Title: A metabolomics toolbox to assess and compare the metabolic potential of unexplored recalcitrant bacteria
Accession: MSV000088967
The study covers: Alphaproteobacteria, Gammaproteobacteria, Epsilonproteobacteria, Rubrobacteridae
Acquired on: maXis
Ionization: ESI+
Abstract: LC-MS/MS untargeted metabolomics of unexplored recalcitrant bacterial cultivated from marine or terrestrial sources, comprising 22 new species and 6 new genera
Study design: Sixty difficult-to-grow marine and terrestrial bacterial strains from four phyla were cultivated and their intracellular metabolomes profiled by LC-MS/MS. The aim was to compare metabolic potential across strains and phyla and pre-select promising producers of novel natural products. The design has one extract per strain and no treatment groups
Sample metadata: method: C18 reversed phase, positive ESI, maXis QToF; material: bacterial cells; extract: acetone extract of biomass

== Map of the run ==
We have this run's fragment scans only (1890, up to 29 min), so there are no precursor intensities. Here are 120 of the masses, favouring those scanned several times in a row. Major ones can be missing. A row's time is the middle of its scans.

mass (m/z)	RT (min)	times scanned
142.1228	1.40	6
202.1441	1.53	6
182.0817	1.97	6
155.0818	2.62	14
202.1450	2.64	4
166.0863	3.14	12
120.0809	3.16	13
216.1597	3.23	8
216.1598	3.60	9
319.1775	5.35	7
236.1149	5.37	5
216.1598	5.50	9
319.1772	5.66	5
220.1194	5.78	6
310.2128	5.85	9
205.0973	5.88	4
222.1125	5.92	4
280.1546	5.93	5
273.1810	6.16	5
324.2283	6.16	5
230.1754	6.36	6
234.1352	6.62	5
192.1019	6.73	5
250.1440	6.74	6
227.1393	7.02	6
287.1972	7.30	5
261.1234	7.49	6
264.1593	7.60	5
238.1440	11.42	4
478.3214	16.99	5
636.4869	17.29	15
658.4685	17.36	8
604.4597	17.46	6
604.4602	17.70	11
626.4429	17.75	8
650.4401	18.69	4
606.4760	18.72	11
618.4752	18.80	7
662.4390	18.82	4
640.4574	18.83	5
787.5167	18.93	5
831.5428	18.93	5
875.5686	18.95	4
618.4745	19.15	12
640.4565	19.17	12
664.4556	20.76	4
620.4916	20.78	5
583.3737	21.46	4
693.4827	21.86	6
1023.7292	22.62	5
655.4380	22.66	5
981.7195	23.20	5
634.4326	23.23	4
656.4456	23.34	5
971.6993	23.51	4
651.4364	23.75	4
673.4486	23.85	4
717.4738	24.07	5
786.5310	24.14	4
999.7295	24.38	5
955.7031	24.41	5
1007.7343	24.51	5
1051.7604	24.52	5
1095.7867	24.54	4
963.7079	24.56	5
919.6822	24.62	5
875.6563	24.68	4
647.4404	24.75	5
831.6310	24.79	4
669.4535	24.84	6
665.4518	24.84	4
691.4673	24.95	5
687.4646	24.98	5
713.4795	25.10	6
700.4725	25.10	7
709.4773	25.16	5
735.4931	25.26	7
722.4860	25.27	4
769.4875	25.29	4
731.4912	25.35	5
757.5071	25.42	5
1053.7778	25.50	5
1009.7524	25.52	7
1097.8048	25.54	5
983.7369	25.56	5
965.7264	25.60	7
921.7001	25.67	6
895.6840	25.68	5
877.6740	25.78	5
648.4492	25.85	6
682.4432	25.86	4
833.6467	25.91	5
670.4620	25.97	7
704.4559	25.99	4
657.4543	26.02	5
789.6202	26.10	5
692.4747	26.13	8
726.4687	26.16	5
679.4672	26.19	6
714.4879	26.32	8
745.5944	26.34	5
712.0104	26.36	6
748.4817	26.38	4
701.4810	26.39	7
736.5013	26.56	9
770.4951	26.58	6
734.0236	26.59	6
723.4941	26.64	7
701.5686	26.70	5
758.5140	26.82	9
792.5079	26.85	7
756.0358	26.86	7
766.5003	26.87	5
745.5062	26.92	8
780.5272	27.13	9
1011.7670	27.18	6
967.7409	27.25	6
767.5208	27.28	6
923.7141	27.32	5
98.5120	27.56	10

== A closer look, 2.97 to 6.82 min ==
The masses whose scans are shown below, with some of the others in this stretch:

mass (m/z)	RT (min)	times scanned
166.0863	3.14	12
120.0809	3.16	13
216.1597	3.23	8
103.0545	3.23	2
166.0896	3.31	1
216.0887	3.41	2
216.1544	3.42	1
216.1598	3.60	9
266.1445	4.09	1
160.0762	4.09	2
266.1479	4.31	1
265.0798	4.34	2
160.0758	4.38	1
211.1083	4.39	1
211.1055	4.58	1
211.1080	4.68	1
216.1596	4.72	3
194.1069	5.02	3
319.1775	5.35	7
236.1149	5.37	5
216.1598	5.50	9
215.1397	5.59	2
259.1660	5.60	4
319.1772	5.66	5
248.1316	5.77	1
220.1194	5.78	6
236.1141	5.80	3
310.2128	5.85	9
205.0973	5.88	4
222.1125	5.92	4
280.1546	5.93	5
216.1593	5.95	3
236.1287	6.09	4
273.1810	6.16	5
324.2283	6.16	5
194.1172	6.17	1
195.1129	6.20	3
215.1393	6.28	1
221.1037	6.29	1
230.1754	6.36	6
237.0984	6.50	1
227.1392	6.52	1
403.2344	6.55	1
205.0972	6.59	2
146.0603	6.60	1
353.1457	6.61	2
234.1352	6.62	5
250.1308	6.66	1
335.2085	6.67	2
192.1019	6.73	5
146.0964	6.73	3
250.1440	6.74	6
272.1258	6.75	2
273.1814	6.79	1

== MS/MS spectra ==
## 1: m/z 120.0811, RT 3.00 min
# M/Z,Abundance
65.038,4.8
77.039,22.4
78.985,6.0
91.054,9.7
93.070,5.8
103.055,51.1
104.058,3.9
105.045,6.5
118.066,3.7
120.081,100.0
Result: Ion formula C8H10N+; adduct and structure open. May be an in-source fragment.
Peak formulas, by exact mass:
65.038 = C5H5+ (loss of C3H5N)
77.039 = C6H5+ (loss of C2H5N)
91.054 = C7H7+ (loss of CH3N)
93.070 = C7H9+ (loss of HCN)
103.055 = C8H7+ (loss of NH3)
120.081 = C8H10N+ (precursor)

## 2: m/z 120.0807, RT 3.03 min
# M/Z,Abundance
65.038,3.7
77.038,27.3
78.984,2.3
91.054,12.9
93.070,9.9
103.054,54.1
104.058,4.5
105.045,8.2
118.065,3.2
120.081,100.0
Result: Ion formula C8H10N+; adduct and structure open. May be an in-source fragment.
Peak formulas, by exact mass:
65.038 = C5H5+ (loss of C3H5N)
77.038 = C6H5+ (loss of C2H5N)
91.054 = C7H7+ (loss of CH3N)
93.070 = C7H9+ (loss of HCN)
103.054 = C8H7+ (loss of NH3)
120.081 = C8H10N+ (precursor)

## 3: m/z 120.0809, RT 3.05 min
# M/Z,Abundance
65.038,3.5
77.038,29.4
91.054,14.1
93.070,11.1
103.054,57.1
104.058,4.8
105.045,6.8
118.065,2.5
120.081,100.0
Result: Ion formula C8H10N+; adduct and structure open. May be an in-source fragment.
Peak formulas, by exact mass:
65.038 = C5H5+ (loss of C3H5N)
77.038 = C6H5+ (loss of C2H5N)
91.054 = C7H7+ (loss of CH3N)
93.070 = C7H9+ (loss of HCN)
103.054 = C8H7+ (loss of NH3)
120.081 = C8H10N+ (precursor)

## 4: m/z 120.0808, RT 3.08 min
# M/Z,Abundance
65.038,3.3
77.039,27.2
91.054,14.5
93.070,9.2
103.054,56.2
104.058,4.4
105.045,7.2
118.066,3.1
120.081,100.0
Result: Ion formula C8H10N+; adduct and structure open. May be an in-source fragment.
Peak formulas, by exact mass:
65.038 = C5H5+ (loss of C3H5N)
77.039 = C6H5+ (loss of C2H5N)
91.054 = C7H7+ (loss of CH3N)
93.070 = C7H9+ (loss of HCN)
103.054 = C8H7+ (loss of NH3)
120.081 = C8H10N+ (precursor)

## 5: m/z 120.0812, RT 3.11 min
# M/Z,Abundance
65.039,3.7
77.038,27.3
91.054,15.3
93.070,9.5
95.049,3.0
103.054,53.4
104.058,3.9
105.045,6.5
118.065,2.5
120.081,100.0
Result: Ion formula C8H10N+; adduct and structure open. May be an in-source fragment.
Peak formulas, by exact mass:
65.039 = C5H5+ (loss of C3H5N)
77.038 = C6H5+ (loss of C2H5N)
91.054 = C7H7+ (loss of CH3N)
93.070 = C7H9+ (loss of HCN)
103.054 = C8H7+ (loss of NH3)
120.081 = C8H10N+ (precursor)

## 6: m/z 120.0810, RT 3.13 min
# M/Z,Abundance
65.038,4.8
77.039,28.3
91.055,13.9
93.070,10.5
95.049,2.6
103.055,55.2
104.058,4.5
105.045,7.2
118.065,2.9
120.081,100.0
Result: Ion formula C8H10N+; adduct and structure open. May be an in-source fragment.
Peak formulas, by exact mass:
65.038 = C5H5+ (loss of C3H5N)
77.039 = C6H5+ (loss of C2H5N)
91.055 = C7H7+ (loss of CH3N)
93.070 = C7H9+ (loss of HCN)
103.055 = C8H7+ (loss of NH3)
120.081 = C8H10N+ (precursor)

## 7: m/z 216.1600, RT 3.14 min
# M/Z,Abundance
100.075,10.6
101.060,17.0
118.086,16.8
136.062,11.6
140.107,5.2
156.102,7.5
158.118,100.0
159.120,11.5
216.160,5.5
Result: C11H22NO3+; most likely C11H21NO3 as [M+H]+. No structure assigned.
Peak formulas, by exact mass:
100.075 = C5H10NO+ (loss of C6H12O2)
101.060 = C5H9O2+ (loss of C6H13NO)
118.086 = C5H12NO2+ (loss of C6H10O)
140.107 = C8H14NO+ (loss of C3H8O2)
156.102 = C8H14NO2+ (loss of C3H8O)
158.118 = C8H16NO2+ (loss of C3H6O)
216.160 = C11H22NO3+ (precursor)

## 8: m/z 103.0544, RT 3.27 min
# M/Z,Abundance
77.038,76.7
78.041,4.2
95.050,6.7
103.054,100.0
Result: Ion formula C8H7+; adduct and structure open. May be an in-source fragment.
Peak formulas, by exact mass:
77.038 = C6H5+ (loss of C2H2)
103.054 = C8H7+ (precursor)

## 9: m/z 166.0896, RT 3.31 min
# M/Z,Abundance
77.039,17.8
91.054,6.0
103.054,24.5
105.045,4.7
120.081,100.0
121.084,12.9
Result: No confident formula. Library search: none.

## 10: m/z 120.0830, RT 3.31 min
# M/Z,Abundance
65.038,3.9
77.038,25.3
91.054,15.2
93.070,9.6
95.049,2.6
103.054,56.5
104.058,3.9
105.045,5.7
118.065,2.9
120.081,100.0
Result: Low-mass fragments fit 118.065 C8H8N+. No confident formula. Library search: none.

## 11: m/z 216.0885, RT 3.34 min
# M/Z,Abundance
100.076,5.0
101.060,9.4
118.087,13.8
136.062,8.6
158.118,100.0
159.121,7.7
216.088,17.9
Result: Low-mass fragments fit 118.087 C5H12NO2+. No confident formula. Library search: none.

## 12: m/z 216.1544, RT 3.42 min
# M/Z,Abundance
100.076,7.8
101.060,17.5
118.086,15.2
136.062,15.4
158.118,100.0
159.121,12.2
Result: No confident formula. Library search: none.

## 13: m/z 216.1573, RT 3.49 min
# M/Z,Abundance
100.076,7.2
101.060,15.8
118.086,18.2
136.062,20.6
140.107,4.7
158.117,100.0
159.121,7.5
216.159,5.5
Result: C11H22NO3+; most likely C11H21NO3 as [M+H]+. No structure assigned.
Peak formulas, by exact mass:
100.076 = C5H10NO+ (loss of C6H12O2)
101.060 = C5H9O2+ (loss of C6H13NO)
118.086 = C5H12NO2+ (loss of C6H10O)
140.107 = C8H14NO+ (loss of C3H8O2)
158.117 = C8H16NO2+ (loss of C3H6O)
216.159 = C11H22NO3+ (precursor)

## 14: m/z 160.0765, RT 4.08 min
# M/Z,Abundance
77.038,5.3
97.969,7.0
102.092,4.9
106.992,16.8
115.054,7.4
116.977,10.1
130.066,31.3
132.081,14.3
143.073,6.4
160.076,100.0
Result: [M+H]+ of C10H9NO; best candidate, uncertain: quinolin-4-ylmethanol, OCc1ccnc2ccccc12.
Possible structures for C10H9NO [M+H]+ (probability):
quinolin-4-ylmethanol, OCc1ccnc2ccccc12, p=58%
not listed, p=42%
Peak formulas, by exact mass:
77.038 = C6H5+ (loss of C4H5NO)
115.054 = C9H7+ (loss of CH3NO)
130.066 = C9H8N+ (loss of CH2O)
132.081 = C9H10N+ (loss of CO)
143.073 = C10H9N+•
160.076 = C10H10NO+ (precursor)

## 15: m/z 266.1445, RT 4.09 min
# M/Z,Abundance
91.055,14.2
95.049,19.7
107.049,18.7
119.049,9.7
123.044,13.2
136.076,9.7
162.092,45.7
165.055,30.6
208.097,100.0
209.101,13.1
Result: No confident formula. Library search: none.

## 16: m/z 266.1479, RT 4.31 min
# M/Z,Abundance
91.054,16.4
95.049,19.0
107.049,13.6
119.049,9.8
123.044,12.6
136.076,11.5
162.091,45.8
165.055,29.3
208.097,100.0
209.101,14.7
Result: No confident formula. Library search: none.

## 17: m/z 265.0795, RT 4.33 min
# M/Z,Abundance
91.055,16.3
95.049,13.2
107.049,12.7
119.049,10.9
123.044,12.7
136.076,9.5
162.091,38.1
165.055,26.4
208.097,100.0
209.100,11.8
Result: Ion formula C10H14N2NaO5+; adduct and structure open. This ion alone may not settle the call. Much of the strong signal is not assigned to this ion.

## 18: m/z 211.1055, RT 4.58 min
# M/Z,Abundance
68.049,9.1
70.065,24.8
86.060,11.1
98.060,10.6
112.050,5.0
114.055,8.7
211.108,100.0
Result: C10H15N2O3+; most likely C10H14N2O3 as [M+H]+. No structure assigned.
Possible structures for C10H14N2O3 [M+H]+ (probability):
Cyclic-Pro-hyp, O=C1C2CC(O)CN2C(=O)C2CCCN12, p=34%
not listed, p=66%
Peak formulas, by exact mass:
68.049 = C4H6N+ (loss of C6H9NO3)
70.065 = C4H8N+ (loss of C6H7NO3)
86.060 = C4H8NO+ (loss of C6H7NO2)
98.060 = C5H8NO+ (loss of C5H7NO2)
114.055 = C5H8NO2+ (loss of C5H7NO)
211.108 = C10H15N2O3+ (precursor)

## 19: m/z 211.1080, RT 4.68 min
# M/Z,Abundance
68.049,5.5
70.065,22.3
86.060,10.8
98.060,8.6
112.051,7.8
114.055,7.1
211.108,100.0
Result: [M+H]+ of C10H14N2O3; a weak lead is Cyclic-Pro-hyp, O=C1C2CC(O)CN2C(=O)C2CCCN12 or something close to it.
Peak formulas, by exact mass:
68.049 = C4H6N+ (loss of C6H9NO3)
70.065 = C4H8N+ (loss of C6H7NO3)
86.060 = C4H8NO+ (loss of C6H7NO2)
98.060 = C5H8NO+ (loss of C5H7NO2)
114.055 = C5H8NO2+ (loss of C5H7NO)
211.108 = C10H15N2O3+ (precursor)

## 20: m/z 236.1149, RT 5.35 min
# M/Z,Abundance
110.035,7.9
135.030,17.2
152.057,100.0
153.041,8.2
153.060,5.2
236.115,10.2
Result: C10H14N5O2+; most likely C10H13N5O2 as [M+H]+. No structure assigned.
Possible structures for C10H13N5O2 [M+H]+ (probability):
3-methyl-N-(6-oxo-1,7-dihydropurin-2-yl)butanamide, CC(C)CC(=O)Nc1nc2nc[nH]c2c(=O)[nH]1, p=18%
N-(6-oxo-1,7-dihydropurin-2-yl)pentanamide, CCCCC(=O)Nc1nc2nc[nH]c2c(=O)[nH]1, p=6%
6-(tetrahydrofuran-2-ylmethoxy)-9H-purin-2-amine, Nc1nc(OCC2CCCO2)c2nc[nH]c2n1, p=4%
not listed, p=72%
Peak formulas, by exact mass:
110.035 = C4H4N3O+ (loss of C6H10N2O)
135.030 = C5H3N4O+ (loss of C5H11NO)
152.057 = C5H6N5O+ (loss of C5H8O)
153.041 = C5H5N4O2+ (loss of C5H9N)
236.115 = C10H14N5O2+ (precursor)

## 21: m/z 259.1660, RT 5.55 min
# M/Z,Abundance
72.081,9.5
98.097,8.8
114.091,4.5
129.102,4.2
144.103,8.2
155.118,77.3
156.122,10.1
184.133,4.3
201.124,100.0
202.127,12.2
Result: C12H23N2O4+; most likely C12H22N2O4 as [M+H]+. No structure assigned.
Possible structures for C12H22N2O4 [M+H]+ (probability):
CC(=O)CC(C)NCC(=O)NC(C(=O)O)C(C)C, p=38%
not listed, p=62%
Peak formulas, by exact mass:
72.081 = C4H10N+ (loss of C8H13NO4)
98.097 = C6H12N+ (loss of C6H11NO4)
114.091 = C6H12NO+ (loss of C6H11NO3)
129.102 = C6H13N2O+ (loss of C6H10O3)
144.103 = C7H14NO2+ (loss of C5H9NO2)
155.118 = C8H15N2O+ (loss of C4H8O3)
184.133 = C10H18NO2+ (loss of C2H5NO2)
201.124 = C9H17N2O3+ (loss of C3H6O)

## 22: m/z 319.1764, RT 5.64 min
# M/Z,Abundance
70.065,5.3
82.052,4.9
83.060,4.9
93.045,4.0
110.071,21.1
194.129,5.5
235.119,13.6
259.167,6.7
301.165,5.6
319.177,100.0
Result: Formula C16H22N4O3 ([M+H]+), rings plus double bonds: 8. No structure assigned.
Peak formulas, by exact mass:
70.065 = C4H8N+
83.060 = C4H7N2+
93.045 = C5H5N2+
110.071 = C5H8N3+
194.129 = C10H16N3O+ (loss of C6H7NO2)
235.119 = C11H15N4O2+ (loss of C5H8O)
259.167 = C15H21N3O+•
301.165 = C16H21N4O2+ (loss of H2O)
319.177 = C16H23N4O3+ (precursor)

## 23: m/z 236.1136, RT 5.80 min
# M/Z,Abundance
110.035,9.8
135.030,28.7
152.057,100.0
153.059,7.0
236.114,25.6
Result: C10H14N5O2+; most likely C10H13N5O2 as [M+H]+. No structure assigned. Likely class: Imidazopyrimidines.
Possible structures for C10H13N5O2 [M+H]+ (probability):
3-methyl-N-(6-oxo-1,7-dihydropurin-2-yl)butanamide, CC(C)CC(=O)Nc1nc2nc[nH]c2c(=O)[nH]1, p=18%
N-(6-oxo-1,7-dihydropurin-2-yl)pentanamide, CCCCC(=O)Nc1nc2nc[nH]c2c(=O)[nH]1, p=6%
6-(tetrahydrofuran-2-ylmethoxy)-9H-purin-2-amine, Nc1nc(OCC2CCCO2)c2nc[nH]c2n1, p=4%
not listed, p=72%
Peak formulas, by exact mass:
110.035 = C4H4N3O+ (loss of C6H10N2O)
135.030 = C5H3N4O+ (loss of C5H11NO)
152.057 = C5H6N5O+ (loss of C5H8O)
236.114 = C10H14N5O2+ (precursor)

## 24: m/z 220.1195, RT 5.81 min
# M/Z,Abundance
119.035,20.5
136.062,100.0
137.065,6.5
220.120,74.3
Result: Ion formula C10H14N5O+; adduct and structure open.
Peak formulas, by exact mass:
119.035 = C5H3N4+ (loss of C5H11NO)
136.062 = C5H6N5+ (loss of C5H8O)
220.120 = C10H14N5O+ (precursor)

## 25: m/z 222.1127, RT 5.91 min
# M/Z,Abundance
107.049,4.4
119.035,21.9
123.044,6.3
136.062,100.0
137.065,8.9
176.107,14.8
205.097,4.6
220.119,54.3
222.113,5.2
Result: Ion formula probably C12H16NO3+. This spectrum alone may not be enough to confirm it. Much of the strong signal is not assigned to this ion.

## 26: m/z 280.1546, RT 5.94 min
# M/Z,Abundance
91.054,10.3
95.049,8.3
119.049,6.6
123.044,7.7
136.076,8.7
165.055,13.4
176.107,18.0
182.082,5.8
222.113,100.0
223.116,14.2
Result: Ion formula C15H22NO4+; adduct and structure open.
Peak formulas, by exact mass:
91.054 = C7H7+ (loss of C8H15NO4)
95.049 = C6H7O+ (loss of C9H15NO3)
119.049 = C8H7O+ (loss of C7H15NO3)
123.044 = C7H7O2+ (loss of C8H15NO2)
136.076 = C8H10NO+ (loss of C7H12O3)
165.055 = C9H9O3+ (loss of C6H13NO)
176.107 = C11H14NO+ (loss of C4H8O3)
182.082 = C9H12NO3+ (loss of C6H10O)
222.113 = C12H16NO3+ (loss of C3H6O)

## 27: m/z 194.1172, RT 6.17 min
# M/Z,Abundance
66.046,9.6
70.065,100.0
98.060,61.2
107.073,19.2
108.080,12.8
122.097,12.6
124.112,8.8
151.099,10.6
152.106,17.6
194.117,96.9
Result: Ion formula C11H16NO2+; adduct and structure open.
Possible structures for C11H15NO2 [M+H]+ (probability):
1-(5-piperidin-1-ylfuran-2-yl)ethanone, CC(=O)c1ccc(N2CCCCC2)o1, p=10%
3-(dimethylamino)-1-(2,5-dimethylfuran-3-yl)prop-2-en-1-one, Cc1cc(C(=O)C=CN(C)C)c(C)o1, p=5%
2-acetyl-3-pyrrolidin-1-ylcyclopent-2-en-1-one, CC(=O)C1=C(N2CCCC2)CCC1=O, p=3%
not listed, p=82%
Peak formulas, by exact mass:
70.065 = C4H8N+ (loss of C7H8O2)
98.060 = C5H8NO+ (loss of C6H8O)
107.073 = C7H9N+•
108.080 = C7H10N+ (loss of C4H6O2)
122.097 = C8H12N+ (loss of C3H4O2)
124.112 = C8H14N+ (loss of C3H2O2)
151.099 = C9H13NO+•
152.106 = C9H14NO+ (loss of C2H2O)
194.117 = C11H16NO2+ (precursor)

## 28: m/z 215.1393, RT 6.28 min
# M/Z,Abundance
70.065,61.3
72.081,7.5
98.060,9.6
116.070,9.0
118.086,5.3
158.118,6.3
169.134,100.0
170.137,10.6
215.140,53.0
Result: Ion formula C10H19N2O3+; adduct and structure open.
Peak formulas, by exact mass:
70.065 = C4H8N+ (loss of C6H11NO3)
72.081 = C4H10N+ (loss of C6H9NO3)
98.060 = C5H8NO+ (loss of C5H11NO2)
116.070 = C5H10NO2+ (loss of C5H9NO)
118.086 = C5H12NO2+ (loss of C5H7NO)
158.118 = C8H16NO2+ (loss of C2H3NO)
169.134 = C9H17N2O+ (loss of CH2O2)
215.140 = C10H19N2O3+ (precursor)

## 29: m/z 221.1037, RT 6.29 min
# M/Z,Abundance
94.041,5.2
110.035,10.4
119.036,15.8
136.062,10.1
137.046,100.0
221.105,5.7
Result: C10H13N4O2+; most likely C10H12N4O2 as [M+H]+. No structure assigned. Likely class: Imidazopyrimidines.
Possible structures for C10H12N4O2 [M+H]+ (probability):
2-(6-oxo-1H-purin-9-yl)pentanal, CCCC(C=O)n1cnc2c(=O)[nH]cnc21, p=28%
9-[(E)-4-hydroxy-3-methylbut-2-enyl]-1H-purin-6-one, CC(=CCn1cnc2c(=O)[nH]cnc21)CO, p=13%
2-(6-oxo-1H-purin-7-yl)pentanal, CCCC(C=O)n1cnc2nc[nH]c(=O)c21, p=9%
9-(4-oxopentan-2-yl)-1H-purin-6-one, CC(=O)CC(C)n1cnc2c(=O)[nH]cnc21, p=7%
7-(4-oxopentan-2-yl)-1H-purin-6-one, CC(=O)CC(C)n1cnc2nc[nH]c(=O)c21, p=5%
not listed, p=38%
Peak formulas, by exact mass:
94.041 = C4H4N3+ (loss of C6H9NO2)
110.035 = C4H4N3O+ (loss of C6H9NO)
119.036 = C5H3N4+ (loss of C5H10O2)
136.062 = C7H8N2O+•
137.046 = C5H5N4O+ (loss of C5H8O)
221.105 = C10H13N4O2+ (precursor)

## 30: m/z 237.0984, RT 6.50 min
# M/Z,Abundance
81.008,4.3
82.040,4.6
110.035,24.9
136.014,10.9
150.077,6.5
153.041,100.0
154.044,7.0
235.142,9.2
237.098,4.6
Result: C10H13N4O3+; most likely C10H12N4O3 as [M+H]+. No structure assigned.
Peak formulas, by exact mass:
81.008 = C3HN2O+ (loss of C7H12N2O2)
82.040 = C3H4N3+ (loss of C7H9NO3)
110.035 = C4H4N3O+ (loss of C6H9NO2)
153.041 = C5H5N4O2+ (loss of C5H8O)
237.098 = C10H13N4O3+ (precursor)

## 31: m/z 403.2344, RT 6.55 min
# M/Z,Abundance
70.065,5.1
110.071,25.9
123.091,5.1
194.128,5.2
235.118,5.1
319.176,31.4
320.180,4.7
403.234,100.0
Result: Low-mass fragments fit 123.091 C7H11N2+, 110.071 C5H8N3+, 70.065 C4H8N+. Tentative formulas, best first: C21H31N4O4+ 0.31. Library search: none.

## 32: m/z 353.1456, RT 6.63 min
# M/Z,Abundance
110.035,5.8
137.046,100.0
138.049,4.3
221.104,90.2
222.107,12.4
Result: C15H21N4O6+; most likely C15H20N4O6 as [M+H]+. No structure assigned.
Peak formulas, by exact mass:
110.035 = C4H4N3O+
137.046 = C5H5N4O+
221.104 = C10H13N4O2+ (loss of C5H8O4)

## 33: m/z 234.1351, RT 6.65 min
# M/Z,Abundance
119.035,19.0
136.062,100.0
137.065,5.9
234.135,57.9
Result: C11H16N5O+; most likely C11H15N5O as [M+H]+. No structure assigned.
Possible structures for C11H15N5O [M+H]+ (probability):
9-(5-ethyloxolan-2-yl)purin-6-amine, CCC1CCC(n2cnc3c(N)ncnc32)O1, p=4%
9-[(2R,4S,5R)-4,5-dimethyloxolan-2-yl]purin-6-amine, CC1CC(n2cnc3c(N)ncnc32)OC1C, p=4%
9-[(5R)-3,5-dimethyloxolan-2-yl]purin-6-amine, CC1CC(C)C(n2cnc3c(N)ncnc32)O1, p=3%
not listed, p=89%
Peak formulas, by exact mass:
119.035 = C5H3N4+ (loss of C6H13NO)
136.062 = C5H6N5+ (loss of C6H10O)
234.135 = C11H16N5O+ (precursor)

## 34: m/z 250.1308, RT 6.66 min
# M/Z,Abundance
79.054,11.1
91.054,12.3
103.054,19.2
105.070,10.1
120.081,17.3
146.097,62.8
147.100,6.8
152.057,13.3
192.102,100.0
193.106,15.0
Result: Low-mass fragments fit 146.097 C10H12N+, 120.081 C8H10N+, 105.070 C8H9+, 103.054 C8H7+, 91.054 C7H7+, 79.054 C6H7+. No confident formula. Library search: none.

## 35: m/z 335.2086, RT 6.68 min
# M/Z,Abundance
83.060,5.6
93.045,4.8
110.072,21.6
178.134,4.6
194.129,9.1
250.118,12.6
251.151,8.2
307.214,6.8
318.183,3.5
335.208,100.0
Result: C17H27N4O3+ fits the precursor's mass; [M+H]+ of C17H26N4O3. Structure not assigned.
Peak formulas, by exact mass:
83.060 = C4H7N2+
93.045 = C5H5N2+
110.072 = C5H8N3+
178.134 = C10H16N3+ (loss of C7H11NO3)
194.129 = C10H16N3O+ (loss of C7H11NO2)
250.118 = C12H16N3O3+ (loss of C5H11N)
251.151 = C12H19N4O2+ (loss of C5H8O)
307.214 = C16H27N4O2+ (loss of CO)
335.208 = C17H27N4O3+ (precursor)

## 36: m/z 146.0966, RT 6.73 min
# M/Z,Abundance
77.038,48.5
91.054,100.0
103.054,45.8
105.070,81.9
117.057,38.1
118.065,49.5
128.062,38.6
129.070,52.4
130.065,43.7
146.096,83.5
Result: Ion formula C10H12N+; adduct and structure open.
Peak formulas, by exact mass:
77.038 = C6H5+ (loss of C4H7N)
91.054 = C7H7+ (loss of C3H5N)
103.054 = C8H7+ (loss of C2H5N)
105.070 = C8H9+ (loss of C2H3N)
117.057 = C8H7N+•
118.065 = C8H8N+ (loss of C2H4)
128.062 = C10H8+•
129.070 = C10H9+ (loss of NH3)
130.065 = C9H8N+ (loss of CH4)
146.096 = C10H12N+ (precursor)

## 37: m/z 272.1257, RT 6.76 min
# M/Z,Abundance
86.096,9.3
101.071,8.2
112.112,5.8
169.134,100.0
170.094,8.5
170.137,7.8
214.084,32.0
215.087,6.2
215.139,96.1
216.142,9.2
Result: Ion formula C14H19NNaO3+; adduct and structure open. This ion alone may not settle the call. Much of the strong signal is not assigned to this ion.

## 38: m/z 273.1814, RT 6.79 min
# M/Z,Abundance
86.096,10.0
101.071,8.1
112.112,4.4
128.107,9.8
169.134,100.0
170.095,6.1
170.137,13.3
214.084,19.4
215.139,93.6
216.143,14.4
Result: C13H25N2O4+; most likely C13H24N2O4 as [M+H]+. No structure assigned.
Possible structures for C13H24N2O4 [M+H]+ (probability):
CCC(CC(C)=O)NCC(=O)NC(C(=O)O)C(C)C (in silico), p=13%
not listed, p=87%
Peak formulas, by exact mass:
86.096 = C5H12N+ (loss of C8H13NO4)
101.071 = C4H9N2O+ (loss of C9H16O3)
112.112 = C7H14N+ (loss of C6H11NO4)
128.107 = C7H14NO+ (loss of C6H11NO3)
169.134 = C9H17N2O+ (loss of C4H8O3)
215.139 = C10H19N2O3+ (loss of C3H6O)

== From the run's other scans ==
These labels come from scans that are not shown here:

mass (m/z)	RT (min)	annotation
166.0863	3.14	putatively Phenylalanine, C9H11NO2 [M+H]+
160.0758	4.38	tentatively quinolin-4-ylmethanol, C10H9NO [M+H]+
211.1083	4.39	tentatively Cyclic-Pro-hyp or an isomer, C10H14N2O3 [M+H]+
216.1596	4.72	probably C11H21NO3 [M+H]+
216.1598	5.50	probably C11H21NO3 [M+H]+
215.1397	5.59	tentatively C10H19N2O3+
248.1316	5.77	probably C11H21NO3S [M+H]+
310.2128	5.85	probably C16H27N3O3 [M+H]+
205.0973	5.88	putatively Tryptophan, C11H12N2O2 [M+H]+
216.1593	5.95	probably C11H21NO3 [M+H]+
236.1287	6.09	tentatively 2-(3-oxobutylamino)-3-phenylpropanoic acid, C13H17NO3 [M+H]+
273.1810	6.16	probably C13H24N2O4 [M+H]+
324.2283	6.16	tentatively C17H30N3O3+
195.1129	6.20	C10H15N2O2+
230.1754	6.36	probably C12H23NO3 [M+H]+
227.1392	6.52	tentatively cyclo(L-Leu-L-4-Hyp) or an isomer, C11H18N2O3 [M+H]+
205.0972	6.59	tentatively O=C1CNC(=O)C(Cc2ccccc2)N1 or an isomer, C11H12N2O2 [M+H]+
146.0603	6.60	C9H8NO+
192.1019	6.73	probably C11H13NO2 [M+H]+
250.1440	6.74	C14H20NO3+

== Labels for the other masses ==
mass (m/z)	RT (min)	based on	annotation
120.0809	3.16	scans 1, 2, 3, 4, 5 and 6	C8H10N+
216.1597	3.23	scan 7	probably C11H21NO3 [M+H]+
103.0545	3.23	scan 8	C8H7+
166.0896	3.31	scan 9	unknown
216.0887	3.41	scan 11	unknown
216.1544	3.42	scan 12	unknown
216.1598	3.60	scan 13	probably C11H21NO3 [M+H]+
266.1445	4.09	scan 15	unknown
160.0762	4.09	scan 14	tentatively quinolin-4-ylmethanol, C10H9NO [M+H]+
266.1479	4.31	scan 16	unknown
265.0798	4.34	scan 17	probably C10H14N2NaO5+ (the spectrum may be mixed)
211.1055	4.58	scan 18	probably C10H14N2O3 [M+H]+
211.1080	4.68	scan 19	tentatively Cyclic-Pro-hyp or an isomer, C10H14N2O3 [M+H]+
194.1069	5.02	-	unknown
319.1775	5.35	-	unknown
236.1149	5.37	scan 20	probably C10H13N5O2 [M+H]+
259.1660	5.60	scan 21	probably C12H22N2O4 [M+H]+
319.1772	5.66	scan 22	probably C16H22N4O3 [M+H]+
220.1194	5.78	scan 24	C10H14N5O+
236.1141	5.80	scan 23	probably C10H13N5O2 [M+H]+
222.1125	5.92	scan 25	tentatively C12H16NO3+ (the spectrum may be mixed)
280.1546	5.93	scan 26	C15H22NO4+
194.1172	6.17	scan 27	C11H16NO2+
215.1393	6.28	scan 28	C10H19N2O3+
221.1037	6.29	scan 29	probably C10H12N4O2 [M+H]+
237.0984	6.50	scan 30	probably C10H12N4O3 [M+H]+
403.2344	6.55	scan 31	unknown
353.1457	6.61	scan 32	probably C15H20N4O6 [M+H]+
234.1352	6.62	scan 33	probably C11H15N5O [M+H]+
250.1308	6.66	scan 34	unknown
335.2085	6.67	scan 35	probably C17H26N4O3 [M+H]+
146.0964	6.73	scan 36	C10H12N+
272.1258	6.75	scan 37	probably C14H19NNaO3+ (the spectrum may be mixed)
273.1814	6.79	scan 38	probably C13H24N2O4 [M+H]+